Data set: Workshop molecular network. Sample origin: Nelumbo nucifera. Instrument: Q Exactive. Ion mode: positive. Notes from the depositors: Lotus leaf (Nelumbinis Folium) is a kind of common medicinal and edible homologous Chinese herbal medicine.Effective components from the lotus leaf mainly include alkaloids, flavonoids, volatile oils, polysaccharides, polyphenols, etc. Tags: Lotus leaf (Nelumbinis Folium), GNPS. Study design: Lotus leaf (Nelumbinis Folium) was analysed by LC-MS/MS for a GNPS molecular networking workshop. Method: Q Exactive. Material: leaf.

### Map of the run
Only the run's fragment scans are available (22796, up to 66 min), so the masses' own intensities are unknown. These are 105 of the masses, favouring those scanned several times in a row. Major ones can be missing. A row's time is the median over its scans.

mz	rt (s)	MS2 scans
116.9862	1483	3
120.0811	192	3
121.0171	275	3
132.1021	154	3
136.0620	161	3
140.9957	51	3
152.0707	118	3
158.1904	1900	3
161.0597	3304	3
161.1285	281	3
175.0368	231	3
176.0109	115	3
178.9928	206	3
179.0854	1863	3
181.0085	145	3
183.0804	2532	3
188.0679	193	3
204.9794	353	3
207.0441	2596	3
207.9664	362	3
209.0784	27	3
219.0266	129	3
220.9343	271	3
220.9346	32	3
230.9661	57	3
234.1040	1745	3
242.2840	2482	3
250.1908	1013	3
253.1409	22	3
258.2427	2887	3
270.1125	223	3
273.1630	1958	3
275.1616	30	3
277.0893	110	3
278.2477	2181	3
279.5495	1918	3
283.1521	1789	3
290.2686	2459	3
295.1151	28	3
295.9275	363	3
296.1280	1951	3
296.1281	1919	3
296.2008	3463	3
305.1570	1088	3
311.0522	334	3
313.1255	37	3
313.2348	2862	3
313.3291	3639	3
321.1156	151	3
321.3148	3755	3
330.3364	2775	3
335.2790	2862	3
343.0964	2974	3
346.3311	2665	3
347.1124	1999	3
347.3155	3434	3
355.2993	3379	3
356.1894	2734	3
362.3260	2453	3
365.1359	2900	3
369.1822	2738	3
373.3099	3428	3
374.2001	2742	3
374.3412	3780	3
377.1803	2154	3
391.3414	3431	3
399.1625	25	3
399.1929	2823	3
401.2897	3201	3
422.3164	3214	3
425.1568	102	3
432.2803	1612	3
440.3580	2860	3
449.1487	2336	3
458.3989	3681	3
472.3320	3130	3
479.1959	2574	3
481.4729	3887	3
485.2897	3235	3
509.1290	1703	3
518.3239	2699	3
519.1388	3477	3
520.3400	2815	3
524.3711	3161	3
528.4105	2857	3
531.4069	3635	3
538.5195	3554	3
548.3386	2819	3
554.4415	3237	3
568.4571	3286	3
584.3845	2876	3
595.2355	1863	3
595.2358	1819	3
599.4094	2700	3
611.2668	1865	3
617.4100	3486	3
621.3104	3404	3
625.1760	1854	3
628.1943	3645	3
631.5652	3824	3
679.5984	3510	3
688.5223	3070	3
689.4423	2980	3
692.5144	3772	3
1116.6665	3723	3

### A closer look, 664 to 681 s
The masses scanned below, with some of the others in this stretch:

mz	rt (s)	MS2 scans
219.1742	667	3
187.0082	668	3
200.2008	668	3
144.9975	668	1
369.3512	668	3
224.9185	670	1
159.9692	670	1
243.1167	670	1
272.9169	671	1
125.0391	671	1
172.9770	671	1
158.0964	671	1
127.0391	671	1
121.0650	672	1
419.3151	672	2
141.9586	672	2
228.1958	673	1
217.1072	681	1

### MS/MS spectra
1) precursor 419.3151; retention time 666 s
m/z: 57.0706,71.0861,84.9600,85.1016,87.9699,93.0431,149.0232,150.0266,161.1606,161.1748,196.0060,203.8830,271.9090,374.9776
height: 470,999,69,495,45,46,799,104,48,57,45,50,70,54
Likely formula C26H42O4 ([M+H]+, ion C26H43O4+). (p = 0.97). Likely class: Benzene and substituted derivatives.
Peak formulas, by exact mass:
- 149.0232 C8H5O3+
- 85.1016 C6H13+
- 71.0861 C5H11+
- 57.0706 C4H9+

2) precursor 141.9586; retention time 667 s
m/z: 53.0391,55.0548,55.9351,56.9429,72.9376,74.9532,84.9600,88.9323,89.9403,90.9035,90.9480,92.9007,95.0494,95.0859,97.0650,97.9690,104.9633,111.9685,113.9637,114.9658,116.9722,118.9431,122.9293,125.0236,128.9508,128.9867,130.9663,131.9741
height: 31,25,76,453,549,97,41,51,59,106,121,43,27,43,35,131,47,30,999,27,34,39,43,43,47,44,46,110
Reads as inorganic or metal-containing ion. (p = 0.80)

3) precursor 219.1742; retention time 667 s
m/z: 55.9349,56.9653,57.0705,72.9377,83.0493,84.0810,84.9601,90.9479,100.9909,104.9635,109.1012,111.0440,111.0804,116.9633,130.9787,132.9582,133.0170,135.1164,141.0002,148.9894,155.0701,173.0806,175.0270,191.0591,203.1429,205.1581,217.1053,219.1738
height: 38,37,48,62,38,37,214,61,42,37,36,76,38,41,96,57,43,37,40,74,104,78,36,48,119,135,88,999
Low-mass fragments fit 111.0804 C7H11O+, 109.1012 C8H13+, 83.0493 C5H7O+.

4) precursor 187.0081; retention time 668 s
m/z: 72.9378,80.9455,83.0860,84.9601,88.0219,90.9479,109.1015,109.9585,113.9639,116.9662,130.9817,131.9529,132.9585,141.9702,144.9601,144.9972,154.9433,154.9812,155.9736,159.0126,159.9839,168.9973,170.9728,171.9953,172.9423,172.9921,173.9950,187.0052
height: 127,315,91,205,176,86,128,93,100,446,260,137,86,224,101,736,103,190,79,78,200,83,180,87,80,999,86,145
Reads as inorganic or metal-containing ion. (p = 0.80)

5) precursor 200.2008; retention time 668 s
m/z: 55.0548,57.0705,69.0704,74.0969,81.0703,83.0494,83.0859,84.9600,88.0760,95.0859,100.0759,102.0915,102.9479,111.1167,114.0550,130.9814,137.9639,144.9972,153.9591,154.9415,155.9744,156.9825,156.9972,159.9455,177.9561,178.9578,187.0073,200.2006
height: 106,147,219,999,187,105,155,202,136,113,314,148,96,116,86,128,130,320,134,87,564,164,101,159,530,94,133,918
Composition C12H26NO+; not identified further. (p = 1.00).
Peak formulas, by exact mass:
- 200.2006 C12H26NO+ precursor
- 111.1167 C8H15+ loss of C4H11NO
- 95.0859 C7H11+
- 83.0859 C6H11+
- 83.0494 C5H7O+
- 81.0703 C6H9+
- 69.0704 C5H9+
- 57.0705 C4H9+
- 55.0548 C4H7+

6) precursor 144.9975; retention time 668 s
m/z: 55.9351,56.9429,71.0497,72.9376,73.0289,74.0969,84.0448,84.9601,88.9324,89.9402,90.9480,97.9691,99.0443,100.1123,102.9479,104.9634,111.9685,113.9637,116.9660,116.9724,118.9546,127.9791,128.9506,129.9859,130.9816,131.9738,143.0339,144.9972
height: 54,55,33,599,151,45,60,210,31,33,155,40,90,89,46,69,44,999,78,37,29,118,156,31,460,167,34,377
Reads as inorganic or metal-containing ion. (p = 0.80)

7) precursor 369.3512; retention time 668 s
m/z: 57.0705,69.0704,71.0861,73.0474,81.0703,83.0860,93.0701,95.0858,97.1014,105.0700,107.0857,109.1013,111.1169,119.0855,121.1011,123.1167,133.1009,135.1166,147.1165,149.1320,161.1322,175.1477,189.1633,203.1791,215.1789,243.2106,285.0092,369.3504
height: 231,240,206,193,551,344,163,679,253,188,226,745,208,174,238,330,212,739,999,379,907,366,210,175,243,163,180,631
Composition C27H45+; not identified further. (p = 1.00).
Peak formulas, by exact mass:
- 369.3504 C27H45+ precursor
- 243.2106 C18H27+
- 215.1789 C16H23+
- 203.1791 C15H23+
- 189.1633 C14H21+
- 175.1477 C13H19+
- 161.1322 C12H17+
- 149.1320 C11H17+
- 147.1165 C11H15+
- 135.1166 C10H15+
- 133.1009 C10H13+
- 123.1167 C9H15+
- 121.1011 C9H13+
- 119.0855 C9H11+
- 111.1169 C8H15+
- 109.1013 C8H13+
- 107.0857 C8H11+
- 105.0700 C8H9+
- 97.1014 C7H13+
- 95.0858 C7H11+
- 93.0701 C7H9+
- 83.0860 C6H11+
- 81.0703 C6H9+
- 71.0861 C5H11+
- 69.0704 C5H9+
- 57.0705 C4H9+

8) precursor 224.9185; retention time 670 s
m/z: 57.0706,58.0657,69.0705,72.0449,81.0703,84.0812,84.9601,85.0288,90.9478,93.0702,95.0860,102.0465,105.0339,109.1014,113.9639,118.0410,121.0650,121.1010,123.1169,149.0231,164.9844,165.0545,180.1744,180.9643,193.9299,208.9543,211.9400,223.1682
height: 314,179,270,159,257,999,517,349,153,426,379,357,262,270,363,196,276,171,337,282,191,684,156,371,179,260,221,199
Unknown.

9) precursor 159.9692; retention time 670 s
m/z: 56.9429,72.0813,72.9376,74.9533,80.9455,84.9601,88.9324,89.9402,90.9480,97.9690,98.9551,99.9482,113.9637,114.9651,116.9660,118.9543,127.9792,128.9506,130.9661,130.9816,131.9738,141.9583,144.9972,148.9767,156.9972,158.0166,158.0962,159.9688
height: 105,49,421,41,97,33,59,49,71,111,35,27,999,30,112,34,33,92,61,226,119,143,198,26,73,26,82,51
Reads as inorganic or metal-containing ion. (p = 0.80)

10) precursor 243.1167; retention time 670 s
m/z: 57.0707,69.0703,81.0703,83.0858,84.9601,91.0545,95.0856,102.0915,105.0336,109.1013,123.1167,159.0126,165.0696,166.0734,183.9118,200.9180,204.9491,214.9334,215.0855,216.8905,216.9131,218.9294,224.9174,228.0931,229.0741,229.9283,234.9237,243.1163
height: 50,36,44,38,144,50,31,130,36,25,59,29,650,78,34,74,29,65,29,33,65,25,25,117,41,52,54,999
Tentatively Triphenylmethanol, OC(c1ccccc1)(c1ccccc1)c1ccccc1 (C19H16O, [M+H-H2O]+). (p = 0.56).
Peak formulas, by exact mass:
- 243.1163 C19H15+ precursor
- 228.0931 C18H12+•
- 215.0855 C17H11+ loss of C2H4
- 165.0696 C13H9+ loss of C6H6
- 91.0545 C7H7+
Structure candidates, most likely first:
- Triphenylmethanol, OC(c1ccccc1)(c1ccccc1)c1ccccc1 as [M+H-H2O]+: 0.56
- 9-phenyl-9H-fluorene, c1ccc(C2c3ccccc3-c3ccccc32)cc1 as [M+H]+: 0.03
- none of these: 0.41

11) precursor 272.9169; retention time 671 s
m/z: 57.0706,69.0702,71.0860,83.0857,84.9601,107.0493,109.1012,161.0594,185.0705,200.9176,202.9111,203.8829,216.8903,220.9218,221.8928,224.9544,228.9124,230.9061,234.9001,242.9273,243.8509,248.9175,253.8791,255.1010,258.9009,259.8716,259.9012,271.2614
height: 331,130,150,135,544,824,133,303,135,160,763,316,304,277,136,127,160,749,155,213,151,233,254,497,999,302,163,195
Reads as inorganic or metal-containing ion. (p = 0.80)

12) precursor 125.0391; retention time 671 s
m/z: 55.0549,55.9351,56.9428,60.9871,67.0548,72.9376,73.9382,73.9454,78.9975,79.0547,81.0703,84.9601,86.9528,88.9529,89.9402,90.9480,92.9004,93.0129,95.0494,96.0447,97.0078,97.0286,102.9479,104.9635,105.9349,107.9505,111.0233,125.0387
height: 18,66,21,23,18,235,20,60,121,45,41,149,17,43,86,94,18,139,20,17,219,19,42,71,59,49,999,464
Neutral losses: C2H4 to 97.0078, CH4O to 93.0129, C2H6O to 78.9975.

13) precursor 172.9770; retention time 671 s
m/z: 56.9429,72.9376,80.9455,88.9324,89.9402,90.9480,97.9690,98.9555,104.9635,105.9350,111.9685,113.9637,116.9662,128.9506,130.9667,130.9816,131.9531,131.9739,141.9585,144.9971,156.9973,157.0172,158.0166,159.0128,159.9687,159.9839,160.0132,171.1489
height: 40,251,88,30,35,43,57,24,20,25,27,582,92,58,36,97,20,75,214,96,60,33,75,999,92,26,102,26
Reads as inorganic or metal-containing ion. (p = 0.80)

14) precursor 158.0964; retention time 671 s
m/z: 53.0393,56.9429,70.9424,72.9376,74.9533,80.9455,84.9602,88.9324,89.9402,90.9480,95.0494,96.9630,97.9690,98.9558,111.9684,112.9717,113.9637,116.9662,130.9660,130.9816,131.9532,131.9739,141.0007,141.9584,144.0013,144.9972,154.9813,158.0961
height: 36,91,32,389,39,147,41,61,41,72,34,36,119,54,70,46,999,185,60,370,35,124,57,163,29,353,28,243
Reads as inorganic or metal-containing ion. (p = 0.80)

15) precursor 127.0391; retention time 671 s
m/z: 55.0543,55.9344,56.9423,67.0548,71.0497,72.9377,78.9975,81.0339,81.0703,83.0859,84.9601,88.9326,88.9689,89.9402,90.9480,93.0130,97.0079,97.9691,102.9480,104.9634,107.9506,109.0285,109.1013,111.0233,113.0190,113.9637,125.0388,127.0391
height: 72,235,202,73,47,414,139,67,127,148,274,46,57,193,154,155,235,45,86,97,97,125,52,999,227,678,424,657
Ion formula probably C6H7O3+. This spectrum alone may not be enough to confirm it. Much of the strong signal is not assigned to this ion.

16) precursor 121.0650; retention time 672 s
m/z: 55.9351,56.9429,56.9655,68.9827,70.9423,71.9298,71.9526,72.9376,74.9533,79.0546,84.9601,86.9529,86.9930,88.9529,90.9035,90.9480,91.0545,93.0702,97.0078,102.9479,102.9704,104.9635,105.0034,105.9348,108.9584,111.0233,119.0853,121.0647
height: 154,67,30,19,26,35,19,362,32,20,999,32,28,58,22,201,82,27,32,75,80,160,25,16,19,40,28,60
Ion formula probably C8H9O+. This spectrum alone may not be enough to confirm it. Much of the strong signal is not assigned to this ion.

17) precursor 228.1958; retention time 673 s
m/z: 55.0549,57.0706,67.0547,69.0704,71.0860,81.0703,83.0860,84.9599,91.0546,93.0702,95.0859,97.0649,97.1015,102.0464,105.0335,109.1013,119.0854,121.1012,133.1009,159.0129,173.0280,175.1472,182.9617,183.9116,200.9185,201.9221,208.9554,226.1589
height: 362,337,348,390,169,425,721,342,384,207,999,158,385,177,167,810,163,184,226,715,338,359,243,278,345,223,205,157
Composition C13H26NO2+; not identified further. (p = 1.00).
Peak formulas, by exact mass:
- 133.1009 C10H13+
- 121.1012 C9H13+
- 119.0854 C9H11+
- 109.1013 C8H13+
- 97.1015 C7H13+
- 97.0649 C6H9O+
- 95.0859 C7H11+
- 93.0702 C7H9+
- 91.0546 C7H7+
- 83.0860 C6H11+
- 81.0703 C6H9+
- 71.0860 C5H11+
- 69.0704 C5H9+
- 67.0547 C5H7+
- 57.0706 C4H9+
- 55.0549 C4H7+

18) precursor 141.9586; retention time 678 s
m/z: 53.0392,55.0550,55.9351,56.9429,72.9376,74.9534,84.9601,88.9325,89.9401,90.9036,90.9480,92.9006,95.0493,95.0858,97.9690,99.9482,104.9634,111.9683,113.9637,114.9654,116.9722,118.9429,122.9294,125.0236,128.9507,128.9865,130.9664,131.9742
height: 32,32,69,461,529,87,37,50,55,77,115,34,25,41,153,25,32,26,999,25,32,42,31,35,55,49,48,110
Reads as inorganic or metal-containing ion. (p = 0.80)

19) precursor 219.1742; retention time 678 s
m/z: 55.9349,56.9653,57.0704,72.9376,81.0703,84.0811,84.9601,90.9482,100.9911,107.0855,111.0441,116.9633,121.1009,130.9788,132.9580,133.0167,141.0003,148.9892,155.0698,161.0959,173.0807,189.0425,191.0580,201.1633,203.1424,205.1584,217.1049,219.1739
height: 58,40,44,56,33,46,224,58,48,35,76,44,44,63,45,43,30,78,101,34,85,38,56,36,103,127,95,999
Neutral losses: H2O to 201.1633. Low-mass fragments fit 161.0959 C11H13O+, 121.1009 C9H13+, 107.0855 C8H11+, 81.0703 C6H9+, 57.0704 C4H9+.

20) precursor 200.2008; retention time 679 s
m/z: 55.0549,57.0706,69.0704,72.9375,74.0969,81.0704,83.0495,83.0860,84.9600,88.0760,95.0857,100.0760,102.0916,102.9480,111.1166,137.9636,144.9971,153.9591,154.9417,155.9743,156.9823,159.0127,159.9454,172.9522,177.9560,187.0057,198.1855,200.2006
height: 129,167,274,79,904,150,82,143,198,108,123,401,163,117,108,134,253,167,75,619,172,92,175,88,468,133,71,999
Composition C12H26NO+; not identified further. (p = 1.00).
Peak formulas, by exact mass:
- 200.2006 C12H26NO+ precursor
- 111.1166 C8H15+ loss of C4H11NO
- 95.0857 C7H11+
- 83.0860 C6H11+
- 83.0495 C5H7O+
- 81.0704 C6H9+
- 69.0704 C5H9+
- 57.0706 C4H9+
- 55.0549 C4H7+

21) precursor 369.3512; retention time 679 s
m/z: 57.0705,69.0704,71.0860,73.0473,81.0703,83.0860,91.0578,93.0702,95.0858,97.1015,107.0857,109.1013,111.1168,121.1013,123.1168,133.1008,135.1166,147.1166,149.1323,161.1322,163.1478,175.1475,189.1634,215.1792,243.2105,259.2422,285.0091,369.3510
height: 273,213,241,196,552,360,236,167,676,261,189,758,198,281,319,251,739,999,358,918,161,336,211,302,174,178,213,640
Composition C27H45+; not identified further. (p = 1.00). Likely class: Steroids and steroid derivatives.
Peak formulas, by exact mass:
- 369.3510 C27H45+ precursor
- 259.2422 C19H31+
- 243.2105 C18H27+
- 215.1792 C16H23+
- 189.1634 C14H21+
- 175.1475 C13H19+
- 163.1478 C12H19+
- 161.1322 C12H17+
- 149.1323 C11H17+
- 147.1166 C11H15+
- 135.1166 C10H15+
- 133.1008 C10H13+
- 123.1168 C9H15+
- 121.1013 C9H13+
- 111.1168 C8H15+
- 109.1013 C8H13+
- 107.0857 C8H11+
- 97.1015 C7H13+
- 95.0858 C7H11+
- 93.0702 C7H9+
- 83.0860 C6H11+
- 81.0703 C6H9+
- 71.0860 C5H11+
- 69.0704 C5H9+
- 57.0705 C4H9+

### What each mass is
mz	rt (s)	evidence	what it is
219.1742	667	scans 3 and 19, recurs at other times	unknown (perhaps background, or a peak's tail)
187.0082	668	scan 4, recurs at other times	probably an inorganic or metal-containing ion (perhaps background, or a peak's tail)
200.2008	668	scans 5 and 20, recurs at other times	C12H26NO+ (perhaps background, or a peak's tail)
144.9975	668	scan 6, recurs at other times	probably an inorganic or metal-containing ion (perhaps background, or a peak's tail)
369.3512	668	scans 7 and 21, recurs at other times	C27H45+ (perhaps background, or a peak's tail)
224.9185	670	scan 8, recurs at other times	unknown (perhaps background, or a peak's tail)
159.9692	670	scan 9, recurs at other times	probably an inorganic or metal-containing ion (perhaps background, or a peak's tail)
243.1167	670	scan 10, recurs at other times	tentatively Triphenylmethanol, C19H16O [M+H-H2O]+ (perhaps background, or a peak's tail)
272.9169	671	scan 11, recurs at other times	probably an inorganic or metal-containing ion (perhaps background, or a peak's tail)
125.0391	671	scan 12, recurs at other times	unknown (perhaps background, or a peak's tail)
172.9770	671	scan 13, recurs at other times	probably an inorganic or metal-containing ion (perhaps background, or a peak's tail)
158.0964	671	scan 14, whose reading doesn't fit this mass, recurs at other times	unknown (perhaps background, or a peak's tail)
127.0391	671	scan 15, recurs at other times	tentatively C6H7O3+ (the spectrum may be mixed) (perhaps background, or a peak's tail)
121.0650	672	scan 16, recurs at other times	tentatively C8H9O+ (the spectrum may be mixed) (perhaps background, or a peak's tail)
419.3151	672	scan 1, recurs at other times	probably C26H42O4 [M+H]+ (perhaps background, or a peak's tail)
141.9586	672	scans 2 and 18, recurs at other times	probably an inorganic or metal-containing ion (perhaps background, or a peak's tail)
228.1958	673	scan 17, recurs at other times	C13H26NO2+ (perhaps background, or a peak's tail)
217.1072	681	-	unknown